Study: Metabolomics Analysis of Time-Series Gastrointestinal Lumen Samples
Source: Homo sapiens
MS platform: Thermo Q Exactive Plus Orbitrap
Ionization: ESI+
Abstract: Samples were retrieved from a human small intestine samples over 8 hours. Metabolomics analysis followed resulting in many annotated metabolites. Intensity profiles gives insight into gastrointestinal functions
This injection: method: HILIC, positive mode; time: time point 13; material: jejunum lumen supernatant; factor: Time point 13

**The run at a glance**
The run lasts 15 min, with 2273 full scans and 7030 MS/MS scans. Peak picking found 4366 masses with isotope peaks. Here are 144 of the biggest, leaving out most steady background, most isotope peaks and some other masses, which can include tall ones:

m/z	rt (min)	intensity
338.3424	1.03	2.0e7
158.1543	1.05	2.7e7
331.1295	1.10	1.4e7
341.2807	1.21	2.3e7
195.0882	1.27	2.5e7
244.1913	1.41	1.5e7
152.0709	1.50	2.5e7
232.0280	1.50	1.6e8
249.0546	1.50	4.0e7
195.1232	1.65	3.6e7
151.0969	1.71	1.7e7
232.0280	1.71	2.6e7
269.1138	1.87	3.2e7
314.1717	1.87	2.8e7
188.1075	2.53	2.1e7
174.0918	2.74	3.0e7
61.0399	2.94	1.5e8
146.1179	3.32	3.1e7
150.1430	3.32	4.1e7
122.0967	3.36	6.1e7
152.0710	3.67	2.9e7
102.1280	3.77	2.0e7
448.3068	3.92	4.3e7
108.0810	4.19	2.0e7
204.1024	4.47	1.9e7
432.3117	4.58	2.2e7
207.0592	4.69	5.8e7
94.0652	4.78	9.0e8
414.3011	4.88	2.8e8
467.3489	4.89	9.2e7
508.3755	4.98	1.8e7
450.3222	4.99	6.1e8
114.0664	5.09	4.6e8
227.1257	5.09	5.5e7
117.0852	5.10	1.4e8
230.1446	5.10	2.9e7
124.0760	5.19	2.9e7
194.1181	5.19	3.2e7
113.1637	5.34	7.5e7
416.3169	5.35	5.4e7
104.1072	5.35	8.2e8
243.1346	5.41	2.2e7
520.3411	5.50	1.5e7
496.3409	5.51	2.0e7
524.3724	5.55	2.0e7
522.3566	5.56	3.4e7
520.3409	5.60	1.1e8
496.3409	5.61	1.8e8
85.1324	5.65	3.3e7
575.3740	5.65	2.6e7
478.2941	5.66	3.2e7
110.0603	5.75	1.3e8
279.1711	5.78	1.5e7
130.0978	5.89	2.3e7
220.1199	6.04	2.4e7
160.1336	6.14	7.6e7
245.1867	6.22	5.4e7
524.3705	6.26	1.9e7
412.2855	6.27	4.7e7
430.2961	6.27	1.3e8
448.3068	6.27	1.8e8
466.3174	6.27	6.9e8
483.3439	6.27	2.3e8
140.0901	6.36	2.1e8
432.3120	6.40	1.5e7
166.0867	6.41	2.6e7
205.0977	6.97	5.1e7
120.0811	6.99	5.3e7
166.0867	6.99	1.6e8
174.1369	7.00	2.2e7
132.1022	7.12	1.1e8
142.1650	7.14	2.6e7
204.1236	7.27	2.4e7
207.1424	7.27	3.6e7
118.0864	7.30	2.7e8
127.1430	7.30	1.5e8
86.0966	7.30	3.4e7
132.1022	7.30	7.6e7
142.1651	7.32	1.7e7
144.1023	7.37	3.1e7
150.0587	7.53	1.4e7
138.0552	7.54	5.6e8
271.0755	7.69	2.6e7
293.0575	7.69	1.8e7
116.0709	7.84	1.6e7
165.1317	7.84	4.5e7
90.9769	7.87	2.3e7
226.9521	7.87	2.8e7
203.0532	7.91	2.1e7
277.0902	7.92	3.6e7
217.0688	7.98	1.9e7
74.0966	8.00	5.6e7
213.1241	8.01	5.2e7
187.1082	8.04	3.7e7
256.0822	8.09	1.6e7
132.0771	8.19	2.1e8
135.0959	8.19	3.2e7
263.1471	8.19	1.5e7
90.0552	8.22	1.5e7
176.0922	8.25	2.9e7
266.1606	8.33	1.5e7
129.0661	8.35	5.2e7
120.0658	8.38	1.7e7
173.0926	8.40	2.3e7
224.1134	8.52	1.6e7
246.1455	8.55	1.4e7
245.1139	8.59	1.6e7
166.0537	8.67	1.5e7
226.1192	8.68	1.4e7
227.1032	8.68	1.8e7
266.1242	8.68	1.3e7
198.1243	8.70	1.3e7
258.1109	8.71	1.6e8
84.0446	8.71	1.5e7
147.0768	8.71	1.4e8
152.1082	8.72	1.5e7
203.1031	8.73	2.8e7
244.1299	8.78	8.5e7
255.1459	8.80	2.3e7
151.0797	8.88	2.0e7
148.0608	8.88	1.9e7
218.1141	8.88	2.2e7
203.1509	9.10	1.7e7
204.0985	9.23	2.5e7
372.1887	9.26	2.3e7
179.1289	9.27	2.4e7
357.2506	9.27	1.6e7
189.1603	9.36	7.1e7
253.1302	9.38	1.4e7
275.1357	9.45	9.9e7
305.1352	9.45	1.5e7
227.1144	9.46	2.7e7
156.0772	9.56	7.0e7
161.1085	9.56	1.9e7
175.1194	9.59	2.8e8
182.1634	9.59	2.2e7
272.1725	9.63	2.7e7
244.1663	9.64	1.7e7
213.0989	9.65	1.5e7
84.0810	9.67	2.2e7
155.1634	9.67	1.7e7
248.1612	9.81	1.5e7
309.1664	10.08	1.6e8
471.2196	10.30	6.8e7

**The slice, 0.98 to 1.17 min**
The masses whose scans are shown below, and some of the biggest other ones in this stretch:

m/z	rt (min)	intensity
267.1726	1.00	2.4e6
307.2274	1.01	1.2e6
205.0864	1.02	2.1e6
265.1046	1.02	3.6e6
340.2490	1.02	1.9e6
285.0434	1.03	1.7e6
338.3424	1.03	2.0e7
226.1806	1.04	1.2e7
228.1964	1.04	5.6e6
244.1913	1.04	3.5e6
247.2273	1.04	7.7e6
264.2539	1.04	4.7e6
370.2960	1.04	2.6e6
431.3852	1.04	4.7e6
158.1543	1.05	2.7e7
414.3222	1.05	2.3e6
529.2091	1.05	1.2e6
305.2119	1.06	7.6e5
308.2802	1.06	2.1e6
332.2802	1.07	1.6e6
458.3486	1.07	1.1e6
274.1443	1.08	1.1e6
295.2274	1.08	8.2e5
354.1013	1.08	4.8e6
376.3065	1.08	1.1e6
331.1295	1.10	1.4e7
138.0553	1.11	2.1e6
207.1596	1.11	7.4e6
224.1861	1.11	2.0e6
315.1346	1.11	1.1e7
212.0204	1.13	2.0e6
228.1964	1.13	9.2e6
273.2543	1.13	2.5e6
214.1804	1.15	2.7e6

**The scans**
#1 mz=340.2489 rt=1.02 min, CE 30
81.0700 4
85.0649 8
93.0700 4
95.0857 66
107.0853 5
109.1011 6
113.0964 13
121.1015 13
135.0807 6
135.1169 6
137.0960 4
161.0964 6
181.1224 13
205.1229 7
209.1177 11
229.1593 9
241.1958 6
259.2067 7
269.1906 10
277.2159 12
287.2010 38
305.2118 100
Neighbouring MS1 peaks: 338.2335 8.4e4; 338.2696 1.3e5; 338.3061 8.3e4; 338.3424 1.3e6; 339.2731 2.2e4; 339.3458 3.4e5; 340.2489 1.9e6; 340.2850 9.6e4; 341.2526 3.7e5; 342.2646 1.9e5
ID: Ion C19H34NO4+, likely [M+NH4]+ of C19H30O4; structure open. Confidence 0.98.
Peak assignments:
m/z 81.0700 C6H9+
m/z 85.0649 C5H9O+
m/z 93.0700 C7H9+
m/z 95.0857 C7H11+
m/z 107.0853 C8H11+
m/z 109.1011 C8H13+
m/z 113.0964 C7H13O+
m/z 121.1015 C9H13+
m/z 135.0807 C9H11O+
m/z 135.1169 C10H15+
m/z 137.0960 C9H13O+
m/z 161.0964 C11H13O+
m/z 181.1224 C11H17O2+
m/z 209.1177 C12H17O3+
m/z 229.1593 C16H21O+
m/z 241.1958 C18H25+
m/z 259.2067 C18H27O+
m/z 269.1906 C19H25O+
m/z 287.2010 C19H27O2+ loss of 2 H2O + NH3
m/z 305.2118 C19H29O3+ loss of H2O + NH3

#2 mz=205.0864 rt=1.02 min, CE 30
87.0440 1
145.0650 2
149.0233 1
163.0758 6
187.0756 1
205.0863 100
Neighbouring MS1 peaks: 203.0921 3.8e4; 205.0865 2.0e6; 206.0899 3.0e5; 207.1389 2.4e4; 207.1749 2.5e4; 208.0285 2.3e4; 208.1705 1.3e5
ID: The ion is C12H13O3+. Confidence 0.99.
Peak assignments:
m/z 87.0440 C4H7O2+
m/z 145.0650 C10H9O+ loss of C2H4O2
m/z 149.0233 C8H5O3+ loss of C4H8
m/z 163.0758 C10H11O2+ loss of C2H2O
m/z 187.0756 C12H11O2+ loss of H2O
m/z 205.0863 C12H13O3+ precursor

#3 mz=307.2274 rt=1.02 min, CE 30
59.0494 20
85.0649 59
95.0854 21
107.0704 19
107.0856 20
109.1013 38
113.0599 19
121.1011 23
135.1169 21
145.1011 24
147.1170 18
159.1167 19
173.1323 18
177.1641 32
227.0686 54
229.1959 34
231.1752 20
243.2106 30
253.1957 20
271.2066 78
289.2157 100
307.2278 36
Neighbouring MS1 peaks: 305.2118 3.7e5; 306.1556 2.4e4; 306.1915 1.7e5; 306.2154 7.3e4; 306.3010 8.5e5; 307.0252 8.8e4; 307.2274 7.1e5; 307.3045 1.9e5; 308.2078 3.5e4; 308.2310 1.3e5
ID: Ion C19H31O3+, likely [M+H]+ of C19H30O3; structure open. Confidence 0.71.
Structure candidates for C19H30O3 [M+H]+, most likely first:
14% Oxandrolone, CC12COC(=O)CC1CCC1C2CCC2(C)C1CCC2(C)O
10% CC12CCC(=O)OC1CCC1C2CCC2(C)C1CCC2(C)O
5% dihydromonacolin L, CC1CCC2C(C=CC(C)C2CCC2CC(O)CC(=O)O2)C1
5% CC1CC2OC(=O)CCC2C2CCC3(C)C(CCC3(C)O)C12
66% none of these
Peak assignments:
m/z 59.0494 C3H7O+
m/z 85.0649 C5H9O+
m/z 95.0854 C7H11+
m/z 107.0704 C4H11O3+
m/z 107.0856 C8H11+
m/z 109.1013 C8H13+
m/z 113.0599 C6H9O2+
m/z 121.1011 C9H13+
m/z 135.1169 C10H15+
m/z 145.1011 C11H13+
m/z 147.1170 C11H15+
m/z 159.1167 C12H15+
m/z 173.1323 C13H17+
m/z 177.1641 C13H21+
m/z 229.1959 C17H25+ loss of C2H6O3
m/z 231.1752 C16H23O+ loss of C3H8O2
m/z 243.2106 C18H27+ loss of CH2O2 + H2O
m/z 253.1957 C19H25+ loss of 3 H2O
m/z 271.2066 C19H27O+ loss of 2 H2O
m/z 307.2278 C19H31O3+ precursor

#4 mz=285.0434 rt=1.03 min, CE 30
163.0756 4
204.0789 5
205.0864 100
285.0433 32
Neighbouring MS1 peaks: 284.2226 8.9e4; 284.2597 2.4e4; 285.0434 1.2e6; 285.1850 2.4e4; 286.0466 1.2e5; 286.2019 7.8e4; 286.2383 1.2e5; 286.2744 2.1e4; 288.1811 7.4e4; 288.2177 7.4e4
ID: Formula C12H12O6S ([M+H]+), rings plus double bonds: 7. No structure assigned.
Peak assignments:
m/z 205.0864 C12H13O3+ loss of SO3
m/z 285.0433 C12H13O6S+ precursor

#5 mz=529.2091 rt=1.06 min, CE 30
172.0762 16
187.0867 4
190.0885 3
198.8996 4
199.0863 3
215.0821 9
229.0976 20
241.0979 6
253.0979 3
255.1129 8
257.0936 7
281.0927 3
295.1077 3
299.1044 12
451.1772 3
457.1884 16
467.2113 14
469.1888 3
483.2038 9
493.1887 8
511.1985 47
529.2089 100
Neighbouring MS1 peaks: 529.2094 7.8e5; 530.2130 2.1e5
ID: Ion C29H29N4O6+, likely [M+H]+ of C29H28N4O6; structure open. Confidence 0.93.
Peak assignments:
m/z 172.0762 C11H10NO+
m/z 187.0867 C11H11N2O+
m/z 199.0863 C12H11N2O+
m/z 215.0821 C12H11N2O2+
m/z 229.0976 C13H13N2O2+
m/z 241.0979 C14H13N2O2+
m/z 253.0979 C15H13N2O2+
m/z 255.1129 C15H15N2O2+
m/z 257.0936 C14H13N2O3+
m/z 281.0927 C16H13N2O3+
m/z 295.1077 C17H15N2O3+
m/z 451.1772 C27H23N4O3+ loss of C2H6O3
m/z 457.1884 C26H25N4O4+ loss of C3H4O2
m/z 469.1888 C27H25N4O4+ loss of C2H4O2
m/z 483.2038 C28H27N4O4+ loss of CH2O2
m/z 493.1887 C29H25N4O4+ loss of 2 H2O
m/z 511.1985 C29H27N4O5+ loss of H2O
m/z 529.2089 C29H29N4O6+ precursor

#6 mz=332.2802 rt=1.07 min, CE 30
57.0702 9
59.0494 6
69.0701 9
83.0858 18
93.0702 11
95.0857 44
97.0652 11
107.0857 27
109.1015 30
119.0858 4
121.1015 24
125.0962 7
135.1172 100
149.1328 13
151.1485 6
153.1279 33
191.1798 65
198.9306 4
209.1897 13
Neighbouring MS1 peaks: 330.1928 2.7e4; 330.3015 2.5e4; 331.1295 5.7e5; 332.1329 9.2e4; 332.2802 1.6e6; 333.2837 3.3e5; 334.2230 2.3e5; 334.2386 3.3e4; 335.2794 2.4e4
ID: Ion C18H38NO4+, likely [M+NH4]+ of C18H34O4; structure open. Confidence 0.89.
Structure candidates for C18H34O4 [M+NH4]+, most likely first:
29% CC(C)CC(C)(C#CC(C)(CC(C)C)OCCO)OCCO
71% none of these
Peak assignments:
m/z 57.0702 C4H9+
m/z 59.0494 C3H7O+
m/z 69.0701 C5H9+
m/z 83.0858 C6H11+
m/z 93.0702 C7H9+
m/z 95.0857 C7H11+
m/z 97.0652 C6H9O+
m/z 107.0857 C8H11+
m/z 109.1015 C8H13+
m/z 121.1015 C9H13+
m/z 125.0962 C8H13O+
m/z 135.1172 C10H15+
m/z 149.1328 C11H17+
m/z 151.1485 C11H19+
m/z 153.1279 C10H17O+

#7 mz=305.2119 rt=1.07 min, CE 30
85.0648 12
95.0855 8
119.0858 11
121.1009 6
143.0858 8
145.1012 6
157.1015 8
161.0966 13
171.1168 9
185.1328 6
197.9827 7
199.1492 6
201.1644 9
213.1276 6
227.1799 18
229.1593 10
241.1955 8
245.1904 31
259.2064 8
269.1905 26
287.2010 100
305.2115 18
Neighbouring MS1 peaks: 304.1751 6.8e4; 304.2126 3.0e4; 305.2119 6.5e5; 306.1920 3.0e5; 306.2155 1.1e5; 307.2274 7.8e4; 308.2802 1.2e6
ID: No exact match. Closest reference: parthenolide, C=C1C(=O)OC2C1CCC(C)=CCCC1(C)OC21 ([M+H]+ 249.1485), shifted by +56.0626 (+C4H8). Ion C19H29O3+, neutral C19H28O3. The link is tentative.
Peak assignments:
m/z 95.0855 C7H11+
m/z 119.0858 C9H11+
m/z 121.1009 C9H13+
m/z 143.0858 C11H11+
m/z 145.1012 C11H13+
m/z 157.1015 C12H13+
m/z 161.0966 C11H13O+
m/z 171.1168 C13H15+
m/z 185.1328 C14H17+
m/z 199.1492 C15H19+
m/z 201.1644 C15H21+
m/z 227.1799 C17H23+ loss of C2H6O3
m/z 229.1593 C16H21O+ loss of C3H8O2
m/z 241.1955 C18H25+ loss of CH2O2 + H2O
m/z 245.1904 C17H25O+ loss of C2H4O2
m/z 259.2064 C18H27O+ loss of CH2O2
m/z 269.1905 C19H25O+ loss of 2 H2O
m/z 287.2010 C19H27O2+ loss of H2O
m/z 305.2115 C19H29O3+ precursor

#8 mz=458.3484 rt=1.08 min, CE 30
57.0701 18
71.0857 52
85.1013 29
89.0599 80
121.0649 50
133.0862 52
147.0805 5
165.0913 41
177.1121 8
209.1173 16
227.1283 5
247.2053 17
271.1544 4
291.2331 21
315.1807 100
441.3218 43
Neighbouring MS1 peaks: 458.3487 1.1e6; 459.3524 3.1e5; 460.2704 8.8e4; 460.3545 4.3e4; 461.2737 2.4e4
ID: [M+NH4]+ of C25H44O6; a weak lead is CCCCCCC(C)(C)c1ccc(OCCOCCOCCOCCOCCO)cc1 or something close to it. Confidence 0.52.
Structure candidates for C25H44O6 [M+NH4]+, most likely first:
40% CCCCCCC(C)(C)c1ccc(OCCOCCOCCOCCOCCO)cc1
12% CCCCCCCCCc1ccc(OCCOCCOCCOCCOCCO)cc1
3% CCC(C)CCC(CC)c1ccc(OCCOCCOCCOCCOCCO)cc1
45% none of these
Peak assignments:
m/z 57.0701 C4H9+
m/z 71.0857 C5H11+
m/z 85.1013 C6H13+
m/z 121.0649 C8H9O+
m/z 147.0805 C10H11O+
m/z 165.0913 C10H13O2+
m/z 209.1173 C12H17O3+
m/z 227.1283 C12H19O4+
m/z 247.2053 C17H27O+
m/z 315.1807 C16H27O6+
m/z 441.3218 C25H45O6+ loss of NH3

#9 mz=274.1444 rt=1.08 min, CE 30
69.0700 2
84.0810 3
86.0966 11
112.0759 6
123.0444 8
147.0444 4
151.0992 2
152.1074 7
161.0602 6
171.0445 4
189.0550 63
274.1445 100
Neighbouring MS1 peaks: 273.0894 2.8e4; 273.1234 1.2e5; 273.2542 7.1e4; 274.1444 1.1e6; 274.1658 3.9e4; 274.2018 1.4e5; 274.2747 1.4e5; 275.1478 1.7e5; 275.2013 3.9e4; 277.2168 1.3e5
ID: The ion is C16H20NO3+. Confidence 1.00.
Peak assignments:
m/z 84.0810 C5H10N+
m/z 86.0966 C5H12N+
m/z 112.0759 C6H10NO+
m/z 123.0444 C7H7O2+
m/z 147.0444 C9H7O2+
m/z 152.1074 C9H14NO+
m/z 161.0602 C10H9O2+
m/z 171.0445 C11H7O2+
m/z 189.0550 C11H9O3+ loss of C5H11N
m/z 274.1445 C16H20NO3+ precursor

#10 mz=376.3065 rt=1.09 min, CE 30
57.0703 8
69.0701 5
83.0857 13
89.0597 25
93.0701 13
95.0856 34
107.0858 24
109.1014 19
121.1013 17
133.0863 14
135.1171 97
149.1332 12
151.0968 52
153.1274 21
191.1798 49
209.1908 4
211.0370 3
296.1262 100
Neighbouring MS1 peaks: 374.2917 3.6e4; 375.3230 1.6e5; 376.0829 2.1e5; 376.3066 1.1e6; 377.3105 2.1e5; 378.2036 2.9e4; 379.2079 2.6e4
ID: Ion C20H42NO5+, likely [M+NH4]+ of C20H38O5; structure open. Confidence 0.87.
Peak assignments:
m/z 57.0703 C4H9+
m/z 69.0701 C5H9+
m/z 83.0857 C6H11+
m/z 93.0701 C7H9+
m/z 95.0856 C7H11+
m/z 107.0858 C8H11+
m/z 109.1014 C8H13+
m/z 121.1013 C9H13+
m/z 135.1171 C10H15+
m/z 149.1332 C11H17+
m/z 151.0968 C6H15O4+
m/z 153.1274 C10H17O+
m/z 191.1798 C14H23+

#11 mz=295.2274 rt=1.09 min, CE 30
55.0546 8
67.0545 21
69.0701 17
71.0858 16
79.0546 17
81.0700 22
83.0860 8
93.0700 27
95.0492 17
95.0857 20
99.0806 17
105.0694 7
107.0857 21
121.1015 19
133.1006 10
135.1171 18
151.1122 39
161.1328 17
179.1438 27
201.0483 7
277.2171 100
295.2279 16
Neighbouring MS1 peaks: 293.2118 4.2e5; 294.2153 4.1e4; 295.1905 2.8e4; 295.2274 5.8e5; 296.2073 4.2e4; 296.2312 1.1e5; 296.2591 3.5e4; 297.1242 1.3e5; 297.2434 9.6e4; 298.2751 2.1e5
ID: Ion C18H31O3+, likely [M+H]+ of C18H30O3; structure open. Confidence 0.91.
Peak assignments:
m/z 55.0546 C4H7+
m/z 67.0545 C5H7+
m/z 69.0701 C5H9+
m/z 71.0858 C5H11+
m/z 79.0546 C6H7+
m/z 81.0700 C6H9+
m/z 83.0860 C6H11+
m/z 93.0700 C7H9+
m/z 95.0492 C6H7O+
m/z 95.0857 C7H11+
m/z 99.0806 C6H11O+
m/z 105.0694 C8H9+
m/z 107.0857 C8H11+
m/z 121.1015 C9H13+
m/z 133.1006 C10H13+
m/z 135.1171 C10H15+
m/z 151.1122 C10H15O+
m/z 161.1328 C12H17+
m/z 179.1438 C12H19O+
m/z 277.2171 C18H29O2+ loss of H2O
m/z 295.2279 C18H31O3+ precursor

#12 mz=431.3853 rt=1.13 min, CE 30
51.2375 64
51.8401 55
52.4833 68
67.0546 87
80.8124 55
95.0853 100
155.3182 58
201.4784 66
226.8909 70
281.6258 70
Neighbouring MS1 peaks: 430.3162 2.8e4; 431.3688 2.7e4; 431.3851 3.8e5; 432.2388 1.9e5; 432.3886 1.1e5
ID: Best ion formula, uncertain: C24H51N2O4+. This scan alone may not settle the call. Much of the strong signal is not assigned to this ion.

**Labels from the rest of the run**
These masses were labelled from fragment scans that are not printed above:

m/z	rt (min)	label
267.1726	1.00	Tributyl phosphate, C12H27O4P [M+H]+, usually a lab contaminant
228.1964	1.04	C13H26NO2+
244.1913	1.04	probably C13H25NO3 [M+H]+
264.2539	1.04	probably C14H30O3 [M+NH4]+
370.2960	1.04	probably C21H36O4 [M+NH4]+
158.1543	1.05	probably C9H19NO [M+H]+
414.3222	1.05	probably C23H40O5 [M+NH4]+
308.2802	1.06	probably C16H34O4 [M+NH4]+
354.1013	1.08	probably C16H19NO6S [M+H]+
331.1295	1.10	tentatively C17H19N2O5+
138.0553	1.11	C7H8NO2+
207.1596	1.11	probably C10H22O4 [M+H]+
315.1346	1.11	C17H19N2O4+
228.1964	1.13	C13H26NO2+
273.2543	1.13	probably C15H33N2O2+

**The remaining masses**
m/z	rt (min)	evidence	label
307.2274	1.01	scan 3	probably C19H30O3 [M+H]+
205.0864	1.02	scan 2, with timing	C12H13O3+, probably an in-source fragment of the molecule that gives 285.0434 (C12H12O6S)
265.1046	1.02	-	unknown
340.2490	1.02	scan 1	probably C19H30O4 [M+NH4]+
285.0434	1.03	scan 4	probably C12H12O6S [M+H]+
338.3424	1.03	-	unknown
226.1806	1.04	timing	probably [M+H-H2O]+ of the molecule that gives 244.1913 (C13H25NO3)
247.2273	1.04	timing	probably [M+H]+ of the molecule that gives 264.2539 (C14H30O3)
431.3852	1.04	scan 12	tentatively C24H51N2O4+ (the spectrum may be mixed)
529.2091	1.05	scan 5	probably C29H28N4O6 [M+H]+
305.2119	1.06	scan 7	probably C19H28O3 [M+H]+
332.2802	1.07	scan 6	probably C18H34O4 [M+NH4]+
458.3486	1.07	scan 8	tentatively CCCCCCC(C)(C)c1ccc(OCCOCCOCCOCCOCCO)cc1 or an isomer, C25H44O6 [M+NH4]+, usually a lab contaminant
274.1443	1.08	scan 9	C16H20NO3+
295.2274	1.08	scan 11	probably C18H30O3 [M+H]+
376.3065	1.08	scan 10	probably C20H38O5 [M+NH4]+
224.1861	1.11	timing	probably [M+NH4]+ of the molecule that gives 207.1596 (C10H22O4)
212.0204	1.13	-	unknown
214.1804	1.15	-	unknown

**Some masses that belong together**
- At 1.03 min, 2 masses probably come from one molecule, C12H12O6S: 285.0434 [M+H]+ and 205.0864 fragment.
- At 1.04 min, 2 masses probably come from one molecule, C14H30O3: 264.2539 [M+NH4]+ and 247.2273 [M+H]+.
- At 1.04 min, 2 masses probably come from one molecule, C13H25NO3: 244.1913 [M+H]+ and 226.1806 [M+H-H2O]+.
- At 1.11 min, 2 masses probably come from one molecule, C10H22O4: 207.1596 [M+H]+ and 224.1861 [M+NH4]+.